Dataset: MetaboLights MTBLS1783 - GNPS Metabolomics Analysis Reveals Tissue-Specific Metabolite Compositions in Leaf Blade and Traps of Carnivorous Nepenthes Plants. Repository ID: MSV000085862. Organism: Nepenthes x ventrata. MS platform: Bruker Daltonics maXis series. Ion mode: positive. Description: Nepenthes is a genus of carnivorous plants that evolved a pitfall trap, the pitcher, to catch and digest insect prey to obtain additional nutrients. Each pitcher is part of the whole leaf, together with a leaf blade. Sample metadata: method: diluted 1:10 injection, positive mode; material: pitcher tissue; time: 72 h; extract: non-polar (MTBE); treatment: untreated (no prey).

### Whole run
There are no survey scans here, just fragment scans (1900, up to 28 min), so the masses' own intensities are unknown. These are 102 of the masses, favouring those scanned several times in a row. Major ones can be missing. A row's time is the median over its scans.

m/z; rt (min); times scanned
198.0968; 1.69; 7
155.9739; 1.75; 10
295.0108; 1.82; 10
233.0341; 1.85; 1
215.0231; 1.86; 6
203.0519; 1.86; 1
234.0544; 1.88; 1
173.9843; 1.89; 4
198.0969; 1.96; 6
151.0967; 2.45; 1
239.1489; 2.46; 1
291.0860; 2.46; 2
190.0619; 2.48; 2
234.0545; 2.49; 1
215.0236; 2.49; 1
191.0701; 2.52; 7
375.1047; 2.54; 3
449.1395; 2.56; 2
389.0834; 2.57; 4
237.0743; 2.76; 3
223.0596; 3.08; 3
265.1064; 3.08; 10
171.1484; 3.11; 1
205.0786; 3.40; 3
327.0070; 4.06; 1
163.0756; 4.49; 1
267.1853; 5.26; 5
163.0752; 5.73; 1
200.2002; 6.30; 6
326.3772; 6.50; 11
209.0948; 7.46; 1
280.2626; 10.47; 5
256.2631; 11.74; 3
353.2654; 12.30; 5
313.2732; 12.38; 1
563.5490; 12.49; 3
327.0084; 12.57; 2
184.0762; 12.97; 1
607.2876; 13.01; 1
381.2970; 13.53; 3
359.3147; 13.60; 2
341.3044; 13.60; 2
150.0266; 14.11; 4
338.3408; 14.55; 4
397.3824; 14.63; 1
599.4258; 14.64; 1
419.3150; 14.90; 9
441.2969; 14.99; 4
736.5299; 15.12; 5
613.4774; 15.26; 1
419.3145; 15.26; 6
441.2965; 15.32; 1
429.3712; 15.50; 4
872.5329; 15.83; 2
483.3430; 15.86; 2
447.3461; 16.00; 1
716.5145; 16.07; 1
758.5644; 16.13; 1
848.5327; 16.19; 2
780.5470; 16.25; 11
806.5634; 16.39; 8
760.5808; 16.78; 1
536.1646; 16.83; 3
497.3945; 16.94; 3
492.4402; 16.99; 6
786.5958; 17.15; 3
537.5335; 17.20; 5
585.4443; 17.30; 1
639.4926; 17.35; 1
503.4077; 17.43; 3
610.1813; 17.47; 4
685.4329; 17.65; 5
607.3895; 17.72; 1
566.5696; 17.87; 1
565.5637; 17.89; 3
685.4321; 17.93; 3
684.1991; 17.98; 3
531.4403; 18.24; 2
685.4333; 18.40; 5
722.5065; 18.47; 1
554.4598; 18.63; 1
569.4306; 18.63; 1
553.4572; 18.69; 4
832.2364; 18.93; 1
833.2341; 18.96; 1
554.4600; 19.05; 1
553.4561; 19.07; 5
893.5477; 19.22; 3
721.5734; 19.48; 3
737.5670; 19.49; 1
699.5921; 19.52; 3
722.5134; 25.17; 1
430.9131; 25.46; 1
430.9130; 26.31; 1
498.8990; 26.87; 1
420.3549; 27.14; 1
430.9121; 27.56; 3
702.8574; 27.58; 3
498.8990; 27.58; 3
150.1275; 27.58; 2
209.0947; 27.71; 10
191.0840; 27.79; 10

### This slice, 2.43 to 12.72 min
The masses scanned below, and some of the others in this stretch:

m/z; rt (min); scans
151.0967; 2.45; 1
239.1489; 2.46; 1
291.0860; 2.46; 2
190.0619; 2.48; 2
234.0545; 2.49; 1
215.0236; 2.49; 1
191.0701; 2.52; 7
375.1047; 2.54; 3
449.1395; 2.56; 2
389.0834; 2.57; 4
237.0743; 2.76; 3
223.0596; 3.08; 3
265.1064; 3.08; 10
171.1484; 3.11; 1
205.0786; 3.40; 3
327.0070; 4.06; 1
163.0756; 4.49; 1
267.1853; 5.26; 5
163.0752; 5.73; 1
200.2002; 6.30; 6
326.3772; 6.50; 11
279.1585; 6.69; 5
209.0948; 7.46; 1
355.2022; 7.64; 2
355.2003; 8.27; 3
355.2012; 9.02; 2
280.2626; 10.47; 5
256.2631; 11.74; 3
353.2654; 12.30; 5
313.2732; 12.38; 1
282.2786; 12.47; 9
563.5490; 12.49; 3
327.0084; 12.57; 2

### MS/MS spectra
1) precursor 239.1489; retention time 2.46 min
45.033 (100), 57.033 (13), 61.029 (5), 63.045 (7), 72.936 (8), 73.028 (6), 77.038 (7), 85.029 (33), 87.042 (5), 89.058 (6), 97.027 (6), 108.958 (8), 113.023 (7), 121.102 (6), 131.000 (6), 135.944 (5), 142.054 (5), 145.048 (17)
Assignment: Best ion formula, uncertain: C10H23O6+. This spectrum alone may not be enough to confirm it. Confidence 0.66.
Candidates for C10H22O6 [M+H]+, with the chance of each: pentaethylene glycol, OCCOCCOCCOCCOCCO (0.51); something else (0.49)

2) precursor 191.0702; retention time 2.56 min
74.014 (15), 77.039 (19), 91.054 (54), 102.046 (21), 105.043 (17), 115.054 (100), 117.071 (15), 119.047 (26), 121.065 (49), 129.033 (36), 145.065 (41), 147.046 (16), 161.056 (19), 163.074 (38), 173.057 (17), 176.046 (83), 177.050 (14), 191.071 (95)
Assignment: Peaks explained: 145.065 C10H9O+, 121.065 C8H9O+, 115.054 C9H7+, 91.054 C7H7+. Ion formula C11H11O3+; adduct and structure open. Confidence 1.00.

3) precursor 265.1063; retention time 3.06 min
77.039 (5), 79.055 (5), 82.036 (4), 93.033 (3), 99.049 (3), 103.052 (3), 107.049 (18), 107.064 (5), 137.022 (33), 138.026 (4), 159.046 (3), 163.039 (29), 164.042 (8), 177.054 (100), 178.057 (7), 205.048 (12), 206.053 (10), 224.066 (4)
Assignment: Fragments: 205.048 C11H9O4+, 177.054 C10H9O3+, 163.039 C9H7O3+, 137.022 C7H5O3+, 107.049 C7H7O+, 77.039 C6H5+. Ion formula C14H17O5+; adduct and structure open. Confidence 1.00.

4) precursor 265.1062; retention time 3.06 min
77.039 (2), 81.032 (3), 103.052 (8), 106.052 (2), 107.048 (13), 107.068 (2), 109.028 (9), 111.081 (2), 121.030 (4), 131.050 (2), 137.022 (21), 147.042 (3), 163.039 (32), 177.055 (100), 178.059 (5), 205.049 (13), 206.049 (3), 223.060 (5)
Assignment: C14H17O5+; most likely C14H16O5 as [M+H]+. No structure assigned. Confidence 0.97.

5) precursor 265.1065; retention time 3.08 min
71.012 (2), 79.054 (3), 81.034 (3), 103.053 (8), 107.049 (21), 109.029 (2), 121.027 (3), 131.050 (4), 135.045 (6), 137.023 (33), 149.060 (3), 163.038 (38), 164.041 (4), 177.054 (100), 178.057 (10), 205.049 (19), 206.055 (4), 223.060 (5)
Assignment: C14H17O5+; most likely C14H16O5 as [M+H]+. No structure assigned. Confidence 0.98.

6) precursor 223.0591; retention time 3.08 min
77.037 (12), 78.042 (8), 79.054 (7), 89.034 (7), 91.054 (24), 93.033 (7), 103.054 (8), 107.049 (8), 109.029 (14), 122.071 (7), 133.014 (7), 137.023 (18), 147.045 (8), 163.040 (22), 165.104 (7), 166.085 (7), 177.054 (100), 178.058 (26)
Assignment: Peaks explained: 177.054 C10H9O3+, 91.054 C7H7+. Ion formula C11H11O5+; adduct and structure open. Confidence 1.00.

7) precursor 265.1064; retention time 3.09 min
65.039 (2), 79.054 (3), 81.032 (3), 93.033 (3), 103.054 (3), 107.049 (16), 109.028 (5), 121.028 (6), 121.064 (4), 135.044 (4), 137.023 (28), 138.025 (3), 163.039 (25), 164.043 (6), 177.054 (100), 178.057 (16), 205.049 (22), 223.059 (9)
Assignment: C14H17O5+; most likely C14H16O5 as [M+H]+. No structure assigned. Confidence 0.98.

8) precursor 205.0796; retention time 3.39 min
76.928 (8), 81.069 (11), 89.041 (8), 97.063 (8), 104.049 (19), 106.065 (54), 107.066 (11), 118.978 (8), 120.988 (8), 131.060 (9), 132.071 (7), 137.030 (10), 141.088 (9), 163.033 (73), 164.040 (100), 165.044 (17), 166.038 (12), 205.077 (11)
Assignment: C11H13N2S+; most likely C11H12N2S as [M+H]+. No structure assigned. Confidence 0.95.
Candidates for C11H12N2S [M+H]+, with the chance of each: 6-methyl-2-prop-2-enylsulfanyl-1H-benzimidazole, C=CCSc1nc2ccc(C)cc2[nH]1 (0.38); 4-methyl-2-prop-2-enylsulfanyl-1H-benzimidazole, C=CCSc1nc2c(C)cccc2[nH]1 (0.04); something else (0.58)

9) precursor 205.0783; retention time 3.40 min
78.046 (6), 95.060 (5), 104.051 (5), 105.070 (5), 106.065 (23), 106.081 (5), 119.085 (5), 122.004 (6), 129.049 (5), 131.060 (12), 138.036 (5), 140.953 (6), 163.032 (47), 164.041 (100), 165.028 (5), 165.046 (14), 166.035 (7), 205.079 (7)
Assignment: C11H13N2S+; most likely C11H12N2S as [M+H]+. No structure assigned. Confidence 0.96.
Candidates for C11H12N2S [M+H]+, with the chance of each: 6-methyl-2-prop-2-enylsulfanyl-1H-benzimidazole, C=CCSc1nc2ccc(C)cc2[nH]1 (0.38); 4-methyl-2-prop-2-enylsulfanyl-1H-benzimidazole, C=CCSc1nc2c(C)cccc2[nH]1 (0.04); something else (0.58)

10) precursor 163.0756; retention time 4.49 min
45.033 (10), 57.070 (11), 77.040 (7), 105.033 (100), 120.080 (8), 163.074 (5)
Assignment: C10H11O2+; most likely C10H10O2 as [M+H]+. No structure assigned. Confidence 0.78.

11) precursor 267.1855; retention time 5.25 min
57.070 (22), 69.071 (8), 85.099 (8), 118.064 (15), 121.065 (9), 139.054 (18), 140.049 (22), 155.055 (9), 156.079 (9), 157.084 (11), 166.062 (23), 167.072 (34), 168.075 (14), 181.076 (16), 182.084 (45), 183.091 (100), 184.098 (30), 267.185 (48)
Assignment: Assigned ions: 183.091 C12H11N2+, 140.049 C10H6N+, 139.054 C11H7+, 57.070 C4H9+. C18H23N2+; most likely C18H22N2 as [M+H]+. No structure assigned. Confidence 0.91.

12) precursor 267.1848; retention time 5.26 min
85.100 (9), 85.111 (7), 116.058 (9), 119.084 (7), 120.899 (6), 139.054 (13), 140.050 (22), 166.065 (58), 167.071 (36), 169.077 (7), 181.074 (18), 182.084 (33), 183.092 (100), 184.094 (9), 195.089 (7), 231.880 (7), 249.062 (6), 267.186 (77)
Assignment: C18H23N2+; most likely C18H22N2 as [M+H]+. No structure assigned. Confidence 0.92.

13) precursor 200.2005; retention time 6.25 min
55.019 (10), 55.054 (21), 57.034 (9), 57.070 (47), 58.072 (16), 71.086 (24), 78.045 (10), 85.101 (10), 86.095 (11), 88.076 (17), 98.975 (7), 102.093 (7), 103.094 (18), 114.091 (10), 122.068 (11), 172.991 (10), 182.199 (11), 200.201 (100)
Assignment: C12H26NO+; most likely C12H25NO as [M+H]+. No structure assigned. Confidence 0.94.
Candidates for C12H25NO [M+H]+, with the chance of each: Dodecanamide, CCCCCCCCCCCC(N)=O (0.28); something else (0.72)

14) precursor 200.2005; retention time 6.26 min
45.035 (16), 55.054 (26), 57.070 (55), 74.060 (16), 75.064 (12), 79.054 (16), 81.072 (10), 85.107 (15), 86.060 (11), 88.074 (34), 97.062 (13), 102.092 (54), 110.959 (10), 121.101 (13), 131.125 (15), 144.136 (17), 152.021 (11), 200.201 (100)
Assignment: C12H26NO+; most likely C12H25NO as [M+H]+. No structure assigned. Confidence 0.98.
Candidates for C12H25NO [M+H]+, with the chance of each: Dodecanamide, CCCCCCCCCCCC(N)=O (0.47); N,N-Dimethyldecanamide, CCCCCCCCCC(=O)N(C)C (0.03); something else (0.50)

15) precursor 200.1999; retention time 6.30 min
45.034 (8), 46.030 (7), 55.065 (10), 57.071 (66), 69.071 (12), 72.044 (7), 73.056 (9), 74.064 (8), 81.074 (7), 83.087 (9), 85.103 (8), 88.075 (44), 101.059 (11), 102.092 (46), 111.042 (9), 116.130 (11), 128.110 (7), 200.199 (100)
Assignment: C12H26NO+; most likely C12H25NO as [M+H]+. No structure assigned. Confidence 0.96.
Candidates for C12H25NO [M+H]+, with the chance of each: Dodecanamide, CCCCCCCCCCCC(N)=O (0.36); something else (0.64)

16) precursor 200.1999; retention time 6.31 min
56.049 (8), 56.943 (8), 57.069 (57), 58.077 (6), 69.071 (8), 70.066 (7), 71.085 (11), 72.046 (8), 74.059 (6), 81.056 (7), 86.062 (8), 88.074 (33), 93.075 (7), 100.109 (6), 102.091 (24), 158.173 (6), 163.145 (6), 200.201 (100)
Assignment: C12H26NO+; most likely C12H25NO as [M+H]+. No structure assigned. Confidence 1.00.

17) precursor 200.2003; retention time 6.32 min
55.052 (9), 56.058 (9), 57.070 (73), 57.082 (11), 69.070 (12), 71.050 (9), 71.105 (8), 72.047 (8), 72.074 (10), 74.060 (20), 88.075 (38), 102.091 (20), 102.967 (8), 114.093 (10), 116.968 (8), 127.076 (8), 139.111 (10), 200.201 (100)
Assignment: C12H26NO+; most likely C12H25NO as [M+H]+. No structure assigned. Confidence 0.93.
Candidates for C12H25NO [M+H]+, with the chance of each: Dodecanamide, CCCCCCCCCCCC(N)=O (0.47); something else (0.53)

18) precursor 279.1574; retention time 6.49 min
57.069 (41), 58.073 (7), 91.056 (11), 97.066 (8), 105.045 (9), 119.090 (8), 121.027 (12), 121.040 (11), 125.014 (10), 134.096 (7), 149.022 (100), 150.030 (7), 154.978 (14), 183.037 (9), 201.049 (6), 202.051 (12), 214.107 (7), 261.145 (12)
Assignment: C16H23O4+; most likely C16H22O4 as [M+H]+. No structure assigned. Confidence 0.97. Class: Benzene and substituted derivatives.
Candidates for C16H22O4 [M+H]+, with the chance of each: O=C1CCC2(CC1)OOC1(O2)C2CC3CC(C2)CC1C3 (0.36); Dibutyl phthalate, CCCCOC(=O)c1ccccc1C(=O)OCCCC (0.21); Diisobutyl phthalate, CC(C)COC(=O)c1ccccc1C(=O)OCC(C)C (0.11); Butyl isobutyl phthalate, CCCCOC(=O)c1ccccc1C(=O)OCC(C)C (0.04); something else (0.28)

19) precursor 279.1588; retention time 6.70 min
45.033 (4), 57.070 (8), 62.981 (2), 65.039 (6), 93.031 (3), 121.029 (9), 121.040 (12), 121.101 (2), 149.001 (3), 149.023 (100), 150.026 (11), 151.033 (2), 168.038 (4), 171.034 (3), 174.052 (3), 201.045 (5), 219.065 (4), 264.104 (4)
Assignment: C16H23O4+; most likely C16H22O4 as [M+H]+. No structure assigned. Confidence 1.00. Class: Benzene and substituted derivatives.

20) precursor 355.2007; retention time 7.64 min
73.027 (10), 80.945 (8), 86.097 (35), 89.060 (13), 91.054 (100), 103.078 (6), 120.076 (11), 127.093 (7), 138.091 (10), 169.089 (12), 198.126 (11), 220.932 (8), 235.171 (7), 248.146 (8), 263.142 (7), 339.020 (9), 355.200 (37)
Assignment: Ion formula C21H27N2O3+; adduct and structure open. Confidence 0.93.

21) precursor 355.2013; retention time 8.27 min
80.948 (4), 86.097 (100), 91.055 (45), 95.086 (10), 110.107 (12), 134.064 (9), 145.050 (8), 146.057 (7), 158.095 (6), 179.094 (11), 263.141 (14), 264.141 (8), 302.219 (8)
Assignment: Ion formula C21H27N2O3+; adduct and structure open. Confidence 0.95.

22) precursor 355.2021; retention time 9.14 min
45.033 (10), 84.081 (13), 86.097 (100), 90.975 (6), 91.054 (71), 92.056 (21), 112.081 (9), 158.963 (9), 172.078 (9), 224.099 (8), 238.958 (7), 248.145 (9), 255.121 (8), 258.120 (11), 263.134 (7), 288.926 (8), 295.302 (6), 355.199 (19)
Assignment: Low-mass fragments fit 86.097 C5H12N+, 84.081 C5H10N+, 45.033 C2H5O+. Commonly read as 86.097 (leucine or isoleucine immonium), though other structures fit. No confident formula. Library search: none.

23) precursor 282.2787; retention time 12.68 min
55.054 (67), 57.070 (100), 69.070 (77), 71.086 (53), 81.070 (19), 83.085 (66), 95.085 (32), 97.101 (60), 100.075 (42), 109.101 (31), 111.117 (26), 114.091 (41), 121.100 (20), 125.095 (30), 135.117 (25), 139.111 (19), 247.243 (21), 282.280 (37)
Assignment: C18H36NO+; most likely C18H35NO as [M+H]+. No structure assigned. Confidence 0.84. Class: Fatty Acyls.

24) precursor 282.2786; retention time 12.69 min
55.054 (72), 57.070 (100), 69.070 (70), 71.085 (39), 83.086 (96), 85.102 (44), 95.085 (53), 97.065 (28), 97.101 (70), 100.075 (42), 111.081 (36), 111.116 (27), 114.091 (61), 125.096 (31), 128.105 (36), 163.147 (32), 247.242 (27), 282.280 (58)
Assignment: C18H36NO+; most likely C18H35NO as [M+H]+. No structure assigned. Confidence 0.84. Class: Fatty Acyls.

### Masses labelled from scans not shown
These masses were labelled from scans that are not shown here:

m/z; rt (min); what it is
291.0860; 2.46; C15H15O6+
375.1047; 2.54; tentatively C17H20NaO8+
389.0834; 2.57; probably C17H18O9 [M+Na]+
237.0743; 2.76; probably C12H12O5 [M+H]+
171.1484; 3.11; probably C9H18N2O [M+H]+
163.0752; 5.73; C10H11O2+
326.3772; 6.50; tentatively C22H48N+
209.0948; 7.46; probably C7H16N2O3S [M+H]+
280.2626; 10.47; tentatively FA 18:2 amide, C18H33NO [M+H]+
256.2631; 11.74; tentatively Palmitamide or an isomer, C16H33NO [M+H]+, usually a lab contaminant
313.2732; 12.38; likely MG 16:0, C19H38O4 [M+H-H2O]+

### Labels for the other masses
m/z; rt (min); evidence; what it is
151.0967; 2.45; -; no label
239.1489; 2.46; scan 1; tentatively C10H23O6+
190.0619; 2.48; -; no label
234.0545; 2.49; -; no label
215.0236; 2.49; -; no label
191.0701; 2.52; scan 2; C11H11O3+
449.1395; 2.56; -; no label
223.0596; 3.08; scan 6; C11H11O5+
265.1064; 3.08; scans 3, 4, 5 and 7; probably C14H16O5 [M+H]+
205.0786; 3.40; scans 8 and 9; probably C11H12N2S [M+H]+
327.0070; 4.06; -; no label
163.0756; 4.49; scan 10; probably C10H10O2 [M+H]+
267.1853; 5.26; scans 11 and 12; probably C18H22N2 [M+H]+
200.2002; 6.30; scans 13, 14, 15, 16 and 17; probably C12H25NO [M+H]+
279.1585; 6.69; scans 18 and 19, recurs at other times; probably C16H22O4 [M+H]+ (perhaps background, or a peak's tail)
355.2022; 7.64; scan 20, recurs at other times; C21H27N2O3+ (perhaps background, or a peak's tail)
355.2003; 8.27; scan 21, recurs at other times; C21H27N2O3+ (perhaps background, or a peak's tail)
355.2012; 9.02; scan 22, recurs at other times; no label (perhaps background, or a peak's tail)
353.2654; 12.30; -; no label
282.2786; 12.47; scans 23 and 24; probably C18H35NO [M+H]+
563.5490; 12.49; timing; probably [2M+H]+ of the molecule that gives 282.2786 (C18H35NO)
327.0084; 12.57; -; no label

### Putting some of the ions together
- At 12.47 min, 2 masses probably come from one molecule, C18H35NO: 282.2786 [M+H]+ and 563.5490 [2M+H]+.